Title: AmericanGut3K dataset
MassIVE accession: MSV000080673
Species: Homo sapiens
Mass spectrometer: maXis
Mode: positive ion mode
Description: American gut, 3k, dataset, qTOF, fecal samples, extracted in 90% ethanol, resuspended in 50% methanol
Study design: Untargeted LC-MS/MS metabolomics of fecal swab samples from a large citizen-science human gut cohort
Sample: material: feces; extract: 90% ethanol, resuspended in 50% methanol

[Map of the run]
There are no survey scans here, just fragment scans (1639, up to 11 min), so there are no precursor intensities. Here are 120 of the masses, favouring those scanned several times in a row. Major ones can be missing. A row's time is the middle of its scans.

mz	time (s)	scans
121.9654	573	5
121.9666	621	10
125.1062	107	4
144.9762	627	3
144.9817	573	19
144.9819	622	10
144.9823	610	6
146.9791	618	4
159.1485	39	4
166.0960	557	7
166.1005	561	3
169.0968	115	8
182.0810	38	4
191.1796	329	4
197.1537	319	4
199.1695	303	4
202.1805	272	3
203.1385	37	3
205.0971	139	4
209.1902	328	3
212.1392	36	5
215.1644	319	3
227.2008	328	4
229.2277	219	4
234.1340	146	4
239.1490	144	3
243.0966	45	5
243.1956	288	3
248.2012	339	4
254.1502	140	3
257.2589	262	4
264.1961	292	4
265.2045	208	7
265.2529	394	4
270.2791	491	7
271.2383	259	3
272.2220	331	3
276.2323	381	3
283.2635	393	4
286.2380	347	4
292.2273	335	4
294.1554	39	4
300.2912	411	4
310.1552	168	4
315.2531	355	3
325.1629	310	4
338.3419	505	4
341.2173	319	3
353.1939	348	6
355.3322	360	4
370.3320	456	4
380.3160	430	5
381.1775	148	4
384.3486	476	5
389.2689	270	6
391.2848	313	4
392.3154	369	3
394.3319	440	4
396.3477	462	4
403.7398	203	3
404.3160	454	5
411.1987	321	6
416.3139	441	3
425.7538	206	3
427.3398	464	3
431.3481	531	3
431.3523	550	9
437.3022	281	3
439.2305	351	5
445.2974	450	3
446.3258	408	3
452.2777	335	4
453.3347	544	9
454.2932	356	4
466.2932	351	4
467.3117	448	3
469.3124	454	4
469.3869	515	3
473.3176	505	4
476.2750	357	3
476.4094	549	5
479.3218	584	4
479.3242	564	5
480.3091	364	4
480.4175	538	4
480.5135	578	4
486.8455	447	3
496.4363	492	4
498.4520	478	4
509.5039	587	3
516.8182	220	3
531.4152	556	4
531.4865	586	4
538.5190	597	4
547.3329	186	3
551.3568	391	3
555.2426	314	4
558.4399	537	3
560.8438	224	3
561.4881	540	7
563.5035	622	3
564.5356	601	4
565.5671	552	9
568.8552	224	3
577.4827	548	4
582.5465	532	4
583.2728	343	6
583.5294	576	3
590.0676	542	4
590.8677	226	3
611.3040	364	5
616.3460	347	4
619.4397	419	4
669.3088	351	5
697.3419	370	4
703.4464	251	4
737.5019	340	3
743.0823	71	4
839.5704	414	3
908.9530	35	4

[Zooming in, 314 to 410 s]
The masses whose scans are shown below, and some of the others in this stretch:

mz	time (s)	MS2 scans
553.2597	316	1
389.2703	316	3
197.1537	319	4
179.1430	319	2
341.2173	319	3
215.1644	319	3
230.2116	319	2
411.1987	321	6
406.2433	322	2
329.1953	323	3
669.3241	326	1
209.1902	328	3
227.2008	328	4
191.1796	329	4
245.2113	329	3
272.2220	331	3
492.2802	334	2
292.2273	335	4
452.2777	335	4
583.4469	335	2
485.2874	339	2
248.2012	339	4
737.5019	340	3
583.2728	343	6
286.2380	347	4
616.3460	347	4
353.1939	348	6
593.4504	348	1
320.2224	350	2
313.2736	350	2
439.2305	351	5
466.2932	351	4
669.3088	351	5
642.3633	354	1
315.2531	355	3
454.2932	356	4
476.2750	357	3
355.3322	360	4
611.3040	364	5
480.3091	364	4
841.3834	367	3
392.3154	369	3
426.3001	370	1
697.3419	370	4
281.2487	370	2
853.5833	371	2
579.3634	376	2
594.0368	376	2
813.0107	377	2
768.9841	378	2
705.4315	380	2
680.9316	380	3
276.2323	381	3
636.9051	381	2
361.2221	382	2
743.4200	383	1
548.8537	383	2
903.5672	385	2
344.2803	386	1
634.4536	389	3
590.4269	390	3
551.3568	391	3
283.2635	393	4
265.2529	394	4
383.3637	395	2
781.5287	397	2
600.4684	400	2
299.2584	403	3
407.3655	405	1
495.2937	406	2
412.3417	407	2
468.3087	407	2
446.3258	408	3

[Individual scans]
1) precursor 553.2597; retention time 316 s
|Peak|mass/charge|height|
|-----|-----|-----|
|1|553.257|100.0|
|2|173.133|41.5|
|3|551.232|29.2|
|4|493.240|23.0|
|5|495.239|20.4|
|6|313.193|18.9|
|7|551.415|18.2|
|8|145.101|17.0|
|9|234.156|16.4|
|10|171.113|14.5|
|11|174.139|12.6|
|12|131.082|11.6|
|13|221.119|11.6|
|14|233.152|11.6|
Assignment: Low-mass fragments fit 173.133 C13H17+, 171.113 C8H15N2O2+, 145.101 C11H13+.

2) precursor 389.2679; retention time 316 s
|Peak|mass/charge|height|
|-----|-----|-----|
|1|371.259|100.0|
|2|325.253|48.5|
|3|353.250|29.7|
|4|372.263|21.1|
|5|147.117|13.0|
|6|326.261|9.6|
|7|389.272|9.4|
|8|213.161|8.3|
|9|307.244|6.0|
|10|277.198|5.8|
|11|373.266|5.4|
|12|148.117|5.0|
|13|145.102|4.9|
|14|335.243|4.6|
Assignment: Composition C24H37O4+; not identified further. A better scan would help confirm this.

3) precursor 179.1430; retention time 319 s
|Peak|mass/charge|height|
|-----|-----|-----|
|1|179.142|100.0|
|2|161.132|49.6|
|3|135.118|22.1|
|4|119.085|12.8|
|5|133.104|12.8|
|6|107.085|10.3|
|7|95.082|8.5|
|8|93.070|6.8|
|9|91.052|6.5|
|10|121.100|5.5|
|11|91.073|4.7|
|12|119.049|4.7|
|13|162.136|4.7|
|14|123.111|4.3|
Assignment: Composition C12H19O+; not identified further. A better scan would help confirm this.
Peak formulas, by exact mass:
- 179.142 C12H19O+ precursor
- 161.132 C12H17+ (H2O lost)
- 119.085 C9H11+ (C3H8O lost)
- 107.085 C8H11+ (C4H8O lost)
- 93.070 C7H9+ (C5H10O lost)

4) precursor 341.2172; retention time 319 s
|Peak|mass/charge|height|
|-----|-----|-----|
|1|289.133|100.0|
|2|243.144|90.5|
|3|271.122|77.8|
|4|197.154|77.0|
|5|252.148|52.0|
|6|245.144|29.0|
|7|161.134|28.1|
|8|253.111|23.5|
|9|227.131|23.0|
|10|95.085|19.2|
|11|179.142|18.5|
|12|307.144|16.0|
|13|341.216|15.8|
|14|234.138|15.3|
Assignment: Low-mass fragments fit 95.085 C7H11+.

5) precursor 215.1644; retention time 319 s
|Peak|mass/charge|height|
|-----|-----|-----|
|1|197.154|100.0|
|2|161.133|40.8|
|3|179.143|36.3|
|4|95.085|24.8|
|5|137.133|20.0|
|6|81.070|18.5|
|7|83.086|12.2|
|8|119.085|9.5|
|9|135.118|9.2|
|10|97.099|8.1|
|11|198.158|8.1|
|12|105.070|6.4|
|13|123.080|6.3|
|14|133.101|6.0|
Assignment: Ion C12H23O3+, likely [M+H]+ of C12H22O3; structure open.
Peak formulas, by exact mass:
- 179.143 C12H19O+ (2 H2O lost)
- 161.133 C12H17+ (3 H2O lost)
- 137.133 C10H17+ (C2H6O3 lost)
- 135.118 C10H15+
- 133.101 C10H13+
- 119.085 C9H11+
- 105.070 C8H9+
- 95.085 C7H11+
- 83.086 C6H11+
- 81.070 C6H9+

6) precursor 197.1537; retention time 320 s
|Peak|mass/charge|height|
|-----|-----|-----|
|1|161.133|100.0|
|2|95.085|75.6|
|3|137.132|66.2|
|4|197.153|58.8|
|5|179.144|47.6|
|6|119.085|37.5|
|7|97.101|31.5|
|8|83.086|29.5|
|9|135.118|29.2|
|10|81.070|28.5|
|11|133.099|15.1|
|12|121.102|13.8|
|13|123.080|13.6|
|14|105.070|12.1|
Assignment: Comes out with scan 5, and the two masses fit one molecule, C12H22O3, as [M+H]+ there and [M+H-H2O]+ here. The ion is then C12H21O2+.
Peak formulas, by exact mass:
- 197.153 C12H21O2+ precursor
- 179.144 C12H19O+ (H2O lost)
- 161.133 C12H17+ (2 H2O lost)
- 137.132 C10H17+ (C2H4O2 lost)
- 135.118 C10H15+ (C2H6O2 lost)
- 123.080 C8H11O+ (C4H10O lost)
- 121.102 C9H13+ (C3H8O2 lost)
- 119.085 C9H11+
- 105.070 C8H9+
- 97.101 C7H13+
- 95.085 C7H11+
- 83.086 C6H11+
- 81.070 C6H9+

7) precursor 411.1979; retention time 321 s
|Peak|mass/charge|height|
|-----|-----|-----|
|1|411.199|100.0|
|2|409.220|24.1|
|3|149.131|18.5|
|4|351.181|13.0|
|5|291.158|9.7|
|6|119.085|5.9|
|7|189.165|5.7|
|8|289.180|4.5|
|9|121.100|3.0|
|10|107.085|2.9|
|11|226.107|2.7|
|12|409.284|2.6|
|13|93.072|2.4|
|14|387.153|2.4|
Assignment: Composition C19H32NaO8+; not identified further. A better scan would help confirm this.

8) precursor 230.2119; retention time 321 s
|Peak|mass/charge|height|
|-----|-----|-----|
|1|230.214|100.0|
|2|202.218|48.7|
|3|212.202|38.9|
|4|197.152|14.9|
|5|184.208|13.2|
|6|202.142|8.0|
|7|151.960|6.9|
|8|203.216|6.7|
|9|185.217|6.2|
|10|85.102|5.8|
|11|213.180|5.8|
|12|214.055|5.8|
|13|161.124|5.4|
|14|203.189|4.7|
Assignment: Precursor loses H2O to 212.202, CO to 202.218.

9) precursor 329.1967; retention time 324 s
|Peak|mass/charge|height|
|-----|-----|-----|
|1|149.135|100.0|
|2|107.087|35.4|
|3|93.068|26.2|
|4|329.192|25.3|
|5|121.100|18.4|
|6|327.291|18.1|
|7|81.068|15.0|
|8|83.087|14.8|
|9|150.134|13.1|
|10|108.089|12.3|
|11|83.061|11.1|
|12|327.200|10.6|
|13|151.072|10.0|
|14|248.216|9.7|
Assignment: Composition C17H29O6+; not identified further. A better scan would help confirm this. Some main peaks are unassigned, so the spectrum may be mixed.

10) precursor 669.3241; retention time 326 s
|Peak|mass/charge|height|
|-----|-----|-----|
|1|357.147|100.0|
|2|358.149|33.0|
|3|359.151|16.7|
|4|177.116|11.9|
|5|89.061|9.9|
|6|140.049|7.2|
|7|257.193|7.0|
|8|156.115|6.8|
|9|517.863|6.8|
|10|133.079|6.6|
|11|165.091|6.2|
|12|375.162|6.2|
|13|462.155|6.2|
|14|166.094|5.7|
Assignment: Best ion formula, uncertain: C35H50NaO11+. Another ion of the same compound would help confirm this.
Peak formulas, by exact mass:
- 375.162 C15H28NaO9+
- 357.147 C22H22NaO3+
- 165.091 C10H13O2+

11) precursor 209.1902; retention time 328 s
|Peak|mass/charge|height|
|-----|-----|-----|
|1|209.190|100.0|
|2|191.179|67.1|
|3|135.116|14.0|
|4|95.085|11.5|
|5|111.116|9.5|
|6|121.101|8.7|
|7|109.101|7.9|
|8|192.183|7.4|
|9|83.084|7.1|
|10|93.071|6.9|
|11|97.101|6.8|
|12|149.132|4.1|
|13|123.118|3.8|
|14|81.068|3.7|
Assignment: Composition C14H25O+; not identified further.
Peak formulas, by exact mass:
- 209.190 C14H25O+ precursor
- 191.179 C14H23+ (H2O lost)
- 149.132 C11H17+ (C3H8O lost)
- 135.116 C10H15+ (C4H10O lost)
- 121.101 C9H13+ (C5H12O lost)
- 111.116 C8H15+ (C6H10O lost)
- 109.101 C8H13+
- 97.101 C7H13+
- 95.085 C7H11+
- 93.071 C7H9+

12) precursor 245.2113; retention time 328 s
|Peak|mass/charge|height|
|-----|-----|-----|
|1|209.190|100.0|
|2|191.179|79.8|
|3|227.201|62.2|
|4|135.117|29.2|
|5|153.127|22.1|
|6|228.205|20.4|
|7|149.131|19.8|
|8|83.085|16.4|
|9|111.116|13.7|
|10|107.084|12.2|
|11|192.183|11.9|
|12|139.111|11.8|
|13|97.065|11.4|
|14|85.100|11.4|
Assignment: Ion C14H29O3+, likely [M+H]+ of C14H28O3; structure open.
Ranked candidates for C14H28O3 [M+H]+:
- 0.13 hydroxytetradecanoate, CCCCCCCCCCCC(O)CC(=O)O
- 0.05 5-hydroxy-tetradecanoic acid, CCCCCCCCCC(O)CCCC(=O)O
- 0.03 8-hydroxytetradecanoic acid, CCCCCCC(O)CCCCCCC(=O)O
- 0.03 7-Hydroxytetradecanoic Acid, CCCCCCCC(O)CCCCCC(=O)O
- 0.76 not listed
Peak formulas, by exact mass:
- 227.201 C14H27O2+ (H2O lost)
- 209.190 C14H25O+ (2 H2O lost)
- 191.179 C14H23+ (3 H2O lost)
- 111.116 C8H15+
- 97.065 C6H9O+
- 83.085 C6H11+

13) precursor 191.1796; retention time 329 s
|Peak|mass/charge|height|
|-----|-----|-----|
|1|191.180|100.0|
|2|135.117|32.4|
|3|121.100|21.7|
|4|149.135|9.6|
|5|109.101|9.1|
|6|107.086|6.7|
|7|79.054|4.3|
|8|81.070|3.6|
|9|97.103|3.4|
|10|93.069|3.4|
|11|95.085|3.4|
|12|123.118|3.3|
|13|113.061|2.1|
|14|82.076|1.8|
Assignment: Composition C14H23+; not identified further. Possibly formed in the source.
Peak formulas, by exact mass:
- 191.180 C14H23+ precursor
- 135.117 C10H15+ (C4H8 lost)
- 123.118 C9H15+ (C5H8 lost)
- 121.100 C9H13+ (C5H10 lost)
- 109.101 C8H13+ (C6H10 lost)
- 107.086 C8H11+ (C6H12 lost)
- 95.085 C7H11+ (C7H12 lost)
- 81.070 C6H9+
- 79.054 C6H7+

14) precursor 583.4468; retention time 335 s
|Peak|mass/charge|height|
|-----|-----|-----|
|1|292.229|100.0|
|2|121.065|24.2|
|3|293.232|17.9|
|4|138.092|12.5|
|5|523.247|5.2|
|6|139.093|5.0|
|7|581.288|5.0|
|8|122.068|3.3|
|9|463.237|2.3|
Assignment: Best ion formula, uncertain: C36H59N2O4+. Another ion of the same compound would help confirm this.

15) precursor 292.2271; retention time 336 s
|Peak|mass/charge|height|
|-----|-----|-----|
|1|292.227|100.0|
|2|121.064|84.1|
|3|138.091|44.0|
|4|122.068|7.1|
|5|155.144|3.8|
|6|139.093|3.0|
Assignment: Neutral formula C18H29NO2 ([M+H]+); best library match N-[2-(4-hydroxyphenyl)ethyl]decanamide, SMILES c1(O)ccc(CCNC(=O)CCCCCCCCC)cc1.
Peak formulas, by exact mass:
- 292.227 C18H30NO2+ precursor
- 155.144 C10H19O+ (piece *C(=O)CCCCCCCCC)
- 138.091 C8H12NO+ (piece *NCCc1ccc(O)cc1)
- 121.064 C8H9O+ (piece *CCc1ccc(O)cc1)

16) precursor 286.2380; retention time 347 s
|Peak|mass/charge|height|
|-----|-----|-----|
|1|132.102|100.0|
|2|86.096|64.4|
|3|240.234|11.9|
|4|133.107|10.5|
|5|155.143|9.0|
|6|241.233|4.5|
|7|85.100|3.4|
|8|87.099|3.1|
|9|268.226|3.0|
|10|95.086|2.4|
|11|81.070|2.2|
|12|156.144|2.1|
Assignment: Composition C16H32NO3+; not identified further.
Peak formulas, by exact mass:
- 155.143 C10H19O+
- 132.102 C6H14NO2+
- 86.096 C5H12N+

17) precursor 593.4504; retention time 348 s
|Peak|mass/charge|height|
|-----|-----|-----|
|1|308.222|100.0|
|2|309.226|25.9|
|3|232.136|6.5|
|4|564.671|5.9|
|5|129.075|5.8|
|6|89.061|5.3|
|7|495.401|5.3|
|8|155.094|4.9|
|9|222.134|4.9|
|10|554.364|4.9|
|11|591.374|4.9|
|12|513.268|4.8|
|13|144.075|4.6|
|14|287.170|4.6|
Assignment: [2M+Na]+ of C16H31NO3; a weak lead is 2-(decanoylamino)hexanoic acid, CCCCCCCCCC(=O)NC(CCCC)C(=O)O or something close to it. Another ion of the same compound would help confirm this.
Peak formulas, by exact mass:
- 495.401 C28H56NaO5+ (C4H6N2O lost)
- 308.222 C18H30NO3+
- 222.134 C9H20NO5+

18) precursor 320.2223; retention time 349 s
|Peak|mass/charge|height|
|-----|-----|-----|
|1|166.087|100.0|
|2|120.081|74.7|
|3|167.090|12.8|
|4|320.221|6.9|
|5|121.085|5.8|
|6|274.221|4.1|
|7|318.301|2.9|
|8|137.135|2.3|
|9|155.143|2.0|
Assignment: Neutral formula C19H29NO3 ([M+H]+); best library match Phe-C10:0, SMILES CCCCCCCCCC(=O)NC(Cc1ccccc1)C(=O)O.
Peak formulas, by exact mass:
- 320.221 C19H30NO3+ precursor
- 166.087 C9H12NO2+ (piece *NC(Cc1ccccc1)C(=O)O)
- 155.143 C10H19O+ (piece *C(=O)CCCCCCCCC)
- 120.081 C8H10N+ phenylalanine immonium

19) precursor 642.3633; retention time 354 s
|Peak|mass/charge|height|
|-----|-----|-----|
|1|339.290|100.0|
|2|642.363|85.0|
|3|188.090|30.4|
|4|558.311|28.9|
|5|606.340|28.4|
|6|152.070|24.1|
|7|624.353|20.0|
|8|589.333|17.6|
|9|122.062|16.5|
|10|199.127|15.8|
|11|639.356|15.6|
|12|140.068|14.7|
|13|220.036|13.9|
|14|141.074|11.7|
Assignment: Precursor loses H2O to 624.353, 2 H2O to 606.340.

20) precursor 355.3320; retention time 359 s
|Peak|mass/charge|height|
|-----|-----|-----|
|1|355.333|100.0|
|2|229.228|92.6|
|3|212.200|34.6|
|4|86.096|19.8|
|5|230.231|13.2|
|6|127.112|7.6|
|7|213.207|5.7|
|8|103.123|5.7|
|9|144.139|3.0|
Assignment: Ion C21H43N2O2+, likely [M+H]+ of C21H42N2O2; structure open.
Peak formulas, by exact mass:
- 355.333 C21H43N2O2+ precursor
- 229.228 C13H29N2O+
- 212.200 C13H26NO+
- 127.112 C8H15O+
- 103.123 C5H15N2+
- 86.096 C5H12N+

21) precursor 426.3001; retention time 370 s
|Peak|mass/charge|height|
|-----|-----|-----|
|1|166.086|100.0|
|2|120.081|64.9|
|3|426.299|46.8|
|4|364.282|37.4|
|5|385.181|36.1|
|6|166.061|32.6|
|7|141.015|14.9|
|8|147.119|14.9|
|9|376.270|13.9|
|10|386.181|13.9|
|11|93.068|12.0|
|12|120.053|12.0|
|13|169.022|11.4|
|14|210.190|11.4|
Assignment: Ion C27H40NO3+, likely [M+H]+ of C27H39NO3; structure open.

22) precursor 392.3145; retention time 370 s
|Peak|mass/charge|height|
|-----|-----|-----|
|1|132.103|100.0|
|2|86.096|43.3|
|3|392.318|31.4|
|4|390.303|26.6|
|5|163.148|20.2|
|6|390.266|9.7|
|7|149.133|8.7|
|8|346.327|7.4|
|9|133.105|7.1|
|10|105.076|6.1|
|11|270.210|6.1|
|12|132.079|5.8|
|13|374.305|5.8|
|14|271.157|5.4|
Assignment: Best ion formula, uncertain: C24H42NO3+. A better scan would help confirm this.

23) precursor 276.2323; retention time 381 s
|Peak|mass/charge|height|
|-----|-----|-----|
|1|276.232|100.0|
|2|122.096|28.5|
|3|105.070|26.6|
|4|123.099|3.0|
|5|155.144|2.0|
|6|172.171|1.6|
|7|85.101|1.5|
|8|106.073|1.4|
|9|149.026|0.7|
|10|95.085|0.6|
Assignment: Tentatively phenylethylamide 275, CCCCCCCCCC(=O)NCCc1ccccc1 (C18H29NO, [M+H]+).
Ranked candidates for C18H29NO [M+H]+:
- 0.59 phenylethylamide 275, CCCCCCCCCC(=O)NCCc1ccccc1
- 0.41 not listed
Peak formulas, by exact mass:
- 276.232 C18H30NO+ precursor
- 155.144 C10H19O+
- 122.096 C8H12N+
- 105.070 C8H9+
- 85.101 C6H13+

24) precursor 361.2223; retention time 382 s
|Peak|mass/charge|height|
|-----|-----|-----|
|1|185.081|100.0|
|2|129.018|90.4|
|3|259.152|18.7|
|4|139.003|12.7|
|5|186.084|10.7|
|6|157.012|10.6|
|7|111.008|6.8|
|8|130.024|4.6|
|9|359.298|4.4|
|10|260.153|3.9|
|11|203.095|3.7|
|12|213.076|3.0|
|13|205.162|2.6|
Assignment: Likely Tributyl citrate, CCCCOC(=O)CC(O)(CC(=O)OCCCC)C(=O)OCCCC (C18H32O7, [M+H]+). Class: Carboxylic acids and derivatives.
Ranked candidates for C18H32O7 [M+H]+:
- 0.85 Tributyl citrate, CCCCOC(=O)CC(O)(CC(=O)OCCCC)C(=O)OCCCC
- 0.15 not listed
Peak formulas, by exact mass:
- 185.081 C9H13O4+
- 129.018 C5H5O4+
- 111.008 C5H3O3+

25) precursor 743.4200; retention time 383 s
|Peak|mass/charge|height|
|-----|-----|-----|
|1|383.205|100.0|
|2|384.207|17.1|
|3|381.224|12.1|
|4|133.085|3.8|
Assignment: Comes out with scan 24, and the two masses fit one molecule, C18H32O7, as [M+H]+ there and [2M+Na]+ here. Tentatively Tributyl citrate, CCCCOC(=O)CC(O)(CC(=O)OCCCC)C(=O)OCCCC (C18H32O7, [2M+Na]+). Another ion of the same compound would help confirm this.
Peak formulas, by exact mass:
- 383.205 C18H32NaO7+
- 381.224 C19H34NaO6+

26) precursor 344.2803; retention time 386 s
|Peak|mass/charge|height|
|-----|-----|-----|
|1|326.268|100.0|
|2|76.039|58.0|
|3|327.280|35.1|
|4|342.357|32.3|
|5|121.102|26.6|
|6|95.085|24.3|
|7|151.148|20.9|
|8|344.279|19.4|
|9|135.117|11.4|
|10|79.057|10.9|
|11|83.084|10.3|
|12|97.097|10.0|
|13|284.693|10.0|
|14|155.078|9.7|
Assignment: Composition C19H38NO4+; not identified further.
Peak formulas, by exact mass:
- 344.279 C19H38NO4+ precursor
- 326.268 C19H36NO3+ (H2O lost)
- 151.148 C11H19+
- 135.117 C10H15+
- 121.102 C9H13+
- 95.085 C7H11+
- 76.039 C2H6NO2+

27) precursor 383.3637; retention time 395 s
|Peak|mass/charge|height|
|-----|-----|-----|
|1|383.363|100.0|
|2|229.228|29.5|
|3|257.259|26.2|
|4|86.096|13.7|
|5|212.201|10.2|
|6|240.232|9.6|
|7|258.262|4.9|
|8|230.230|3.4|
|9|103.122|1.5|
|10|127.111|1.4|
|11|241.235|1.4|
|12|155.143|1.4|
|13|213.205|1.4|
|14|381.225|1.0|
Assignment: Ion C23H47N2O2+, likely [M+H]+ of C23H46N2O2; structure open.
Ranked candidates for C23H46N2O2 [M+H]+:
- 0.14 CCCCCCCCCC(=O)NCCCCCNC(=O)CCCCCCC (in silico)
- 0.86 not listed
Peak formulas, by exact mass:
- 383.363 C23H47N2O2+ precursor
- 257.259 C15H33N2O+
- 240.232 C15H30NO+
- 229.228 C13H29N2O+
- 212.201 C13H26NO+
- 155.143 C10H19O+
- 127.111 C8H15O+
- 86.096 C5H12N+

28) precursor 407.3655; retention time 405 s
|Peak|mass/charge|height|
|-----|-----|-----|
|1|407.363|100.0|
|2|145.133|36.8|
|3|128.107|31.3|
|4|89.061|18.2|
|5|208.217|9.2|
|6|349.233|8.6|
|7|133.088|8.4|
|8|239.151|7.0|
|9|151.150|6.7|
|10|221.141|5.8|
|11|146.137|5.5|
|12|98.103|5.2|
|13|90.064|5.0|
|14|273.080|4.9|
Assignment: Low-mass fragments fit 128.107 C7H14NO+.

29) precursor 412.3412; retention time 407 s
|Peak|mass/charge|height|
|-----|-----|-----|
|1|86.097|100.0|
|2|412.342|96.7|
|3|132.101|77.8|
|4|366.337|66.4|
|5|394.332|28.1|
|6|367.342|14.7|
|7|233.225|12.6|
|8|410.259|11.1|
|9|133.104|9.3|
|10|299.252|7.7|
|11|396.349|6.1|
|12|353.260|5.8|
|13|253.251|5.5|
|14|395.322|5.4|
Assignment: Composition C24H46NO4+; not identified further.
Peak formulas, by exact mass:
- 412.342 C24H46NO4+ precursor
- 394.332 C24H44NO3+ (H2O lost)
- 366.337 C23H44NO2+ (CH2O2 lost)
- 132.101 C6H14NO2+
- 86.097 C5H12N+

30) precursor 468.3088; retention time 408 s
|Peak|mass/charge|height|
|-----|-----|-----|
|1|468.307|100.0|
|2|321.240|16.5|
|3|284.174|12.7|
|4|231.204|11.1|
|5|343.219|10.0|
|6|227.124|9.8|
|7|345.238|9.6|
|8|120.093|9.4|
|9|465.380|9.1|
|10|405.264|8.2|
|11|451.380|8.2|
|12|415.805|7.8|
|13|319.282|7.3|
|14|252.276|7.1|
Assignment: Best ion formula, uncertain: C27H43NNaO4+. Another ion of the same compound would help confirm this.

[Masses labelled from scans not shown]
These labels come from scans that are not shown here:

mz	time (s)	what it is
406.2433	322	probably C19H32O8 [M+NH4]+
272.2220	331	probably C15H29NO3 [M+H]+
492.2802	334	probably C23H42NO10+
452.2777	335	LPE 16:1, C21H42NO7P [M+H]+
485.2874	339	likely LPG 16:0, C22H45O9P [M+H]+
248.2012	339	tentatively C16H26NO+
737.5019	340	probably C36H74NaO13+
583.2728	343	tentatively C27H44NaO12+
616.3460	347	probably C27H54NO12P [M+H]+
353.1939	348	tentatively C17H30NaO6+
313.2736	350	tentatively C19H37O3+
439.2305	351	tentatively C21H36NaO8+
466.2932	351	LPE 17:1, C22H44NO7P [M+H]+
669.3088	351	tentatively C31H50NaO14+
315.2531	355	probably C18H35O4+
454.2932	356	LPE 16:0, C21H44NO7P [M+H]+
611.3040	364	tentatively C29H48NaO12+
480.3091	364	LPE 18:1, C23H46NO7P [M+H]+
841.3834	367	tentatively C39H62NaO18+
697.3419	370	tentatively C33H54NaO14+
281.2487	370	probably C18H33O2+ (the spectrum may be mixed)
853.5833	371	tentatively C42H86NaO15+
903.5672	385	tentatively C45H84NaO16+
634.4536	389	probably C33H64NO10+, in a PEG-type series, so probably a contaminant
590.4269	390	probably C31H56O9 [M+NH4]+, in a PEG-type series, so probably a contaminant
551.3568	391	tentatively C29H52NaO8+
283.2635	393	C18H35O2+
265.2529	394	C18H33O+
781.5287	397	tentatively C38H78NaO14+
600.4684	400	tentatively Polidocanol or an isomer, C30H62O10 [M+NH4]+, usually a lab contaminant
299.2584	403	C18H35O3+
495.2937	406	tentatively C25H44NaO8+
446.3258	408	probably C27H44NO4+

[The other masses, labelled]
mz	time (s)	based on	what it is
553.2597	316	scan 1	unknown
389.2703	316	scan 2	probably C24H37O4+
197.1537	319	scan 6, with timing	probably [M+H-H2O]+ of the molecule that gives 215.1644 (C12H22O3)
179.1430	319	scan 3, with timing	probably [M+H-2H2O]+ of the molecule that gives 215.1644 (C12H22O3)
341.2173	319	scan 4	unknown
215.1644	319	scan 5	probably C12H22O3 [M+H]+
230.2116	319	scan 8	unknown
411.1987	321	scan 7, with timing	probably [M+Na]+ of the molecule that gives 406.2433 (C19H32O8)
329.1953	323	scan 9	probably C17H29O6+ (the spectrum may be mixed)
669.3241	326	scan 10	tentatively C35H50NaO11+
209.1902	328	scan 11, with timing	probably [M+H-2H2O]+ of the molecule that gives 245.2113 (C14H28O3)
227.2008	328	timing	probably [M+H-H2O]+ of the molecule that gives 245.2113 (C14H28O3)
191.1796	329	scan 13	C14H23+
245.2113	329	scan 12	probably C14H28O3 [M+H]+
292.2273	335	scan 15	putatively N-[2-(4-hydroxyphenyl)ethyl]decanamide, C18H29NO2 [M+H]+
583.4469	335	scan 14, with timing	probably [2M+H]+ of the molecule that gives 292.2273 (putatively N-[2-(4-hydroxyphenyl)ethyl]decanamide)
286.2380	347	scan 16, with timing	probably [M+H]+ of the molecule that gives 593.4504 (tentatively 2-(decanoylamino)hexanoic acid or an isomer)
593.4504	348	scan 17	tentatively 2-(decanoylamino)hexanoic acid or an isomer, C16H31NO3 [2M+Na]+
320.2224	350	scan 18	putatively Phe-C10:0, C19H29NO3 [M+H]+
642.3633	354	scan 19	unknown
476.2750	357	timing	probably [M+Na]+ of the molecule that gives 454.2932 (LPE 16:0)
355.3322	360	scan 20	probably C21H42N2O2 [M+H]+
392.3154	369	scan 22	tentatively C24H42NO3+
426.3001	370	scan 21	probably C27H39NO3 [M+H]+
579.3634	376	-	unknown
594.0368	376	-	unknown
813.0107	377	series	likely an ethoxylated polymer, in a series 44.026 Da apart in neutral mass
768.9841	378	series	likely an ethoxylated polymer, in a series 44.026 Da apart in neutral mass
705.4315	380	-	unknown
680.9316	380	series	likely an ethoxylated polymer, in a series 44.026 Da apart in neutral mass
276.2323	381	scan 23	tentatively phenylethylamide 275, C18H29NO [M+H]+
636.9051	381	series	likely an ethoxylated polymer, in a series 44.026 Da apart in neutral mass
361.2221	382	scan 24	likely Tributyl citrate, C18H32O7 [M+H]+, usually a lab contaminant
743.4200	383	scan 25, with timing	probably [2M+Na]+ of the molecule that gives 361.2221 (likely Tributyl citrate), usually a lab contaminant
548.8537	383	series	likely an ethoxylated polymer, in a series 44.026 Da apart in neutral mass
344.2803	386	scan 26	C19H38NO4+
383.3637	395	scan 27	probably C23H46N2O2 [M+H]+
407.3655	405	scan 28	unknown
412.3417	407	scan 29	C24H46NO4+
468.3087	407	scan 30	tentatively C27H43NNaO4+

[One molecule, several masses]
- At 319 s, 3 masses probably come from one molecule, C12H22O3: 215.1644 [M+H]+, 197.1537 [M+H-H2O]+ and 179.1430 [M+H-2H2O]+.
- At 322 s, 2 masses probably come from one molecule, C19H32O8: 406.2433 [M+NH4]+ and 411.1987 [M+Na]+.
- At 329 s, 3 masses probably come from one molecule, C14H28O3: 245.2113 [M+H]+, 227.2008 [M+H-H2O]+ and 209.1902 [M+H-2H2O]+.
- At 335 s, 2 masses probably come from one molecule, putatively N-[2-(4-hydroxyphenyl)ethyl]decanamide (C18H29NO2): 292.2273 [M+H]+ and 583.4469 [2M+H]+.
- At 348 s, 2 masses probably come from one molecule, tentatively 2-(decanoylamino)hexanoic acid or an isomer (C16H31NO3): 593.4504 [2M+Na]+ and 286.2380 [M+H]+.
- At 356 s, 2 masses probably come from one molecule, LPE 16:0 (C21H44NO7P): 454.2932 [M+H]+ and 476.2750 [M+Na]+.
- At 382 s, 2 masses probably come from one molecule, likely Tributyl citrate (C18H32O7), usually a lab contaminant: 361.2221 [M+H]+ and 743.4200 [2M+Na]+.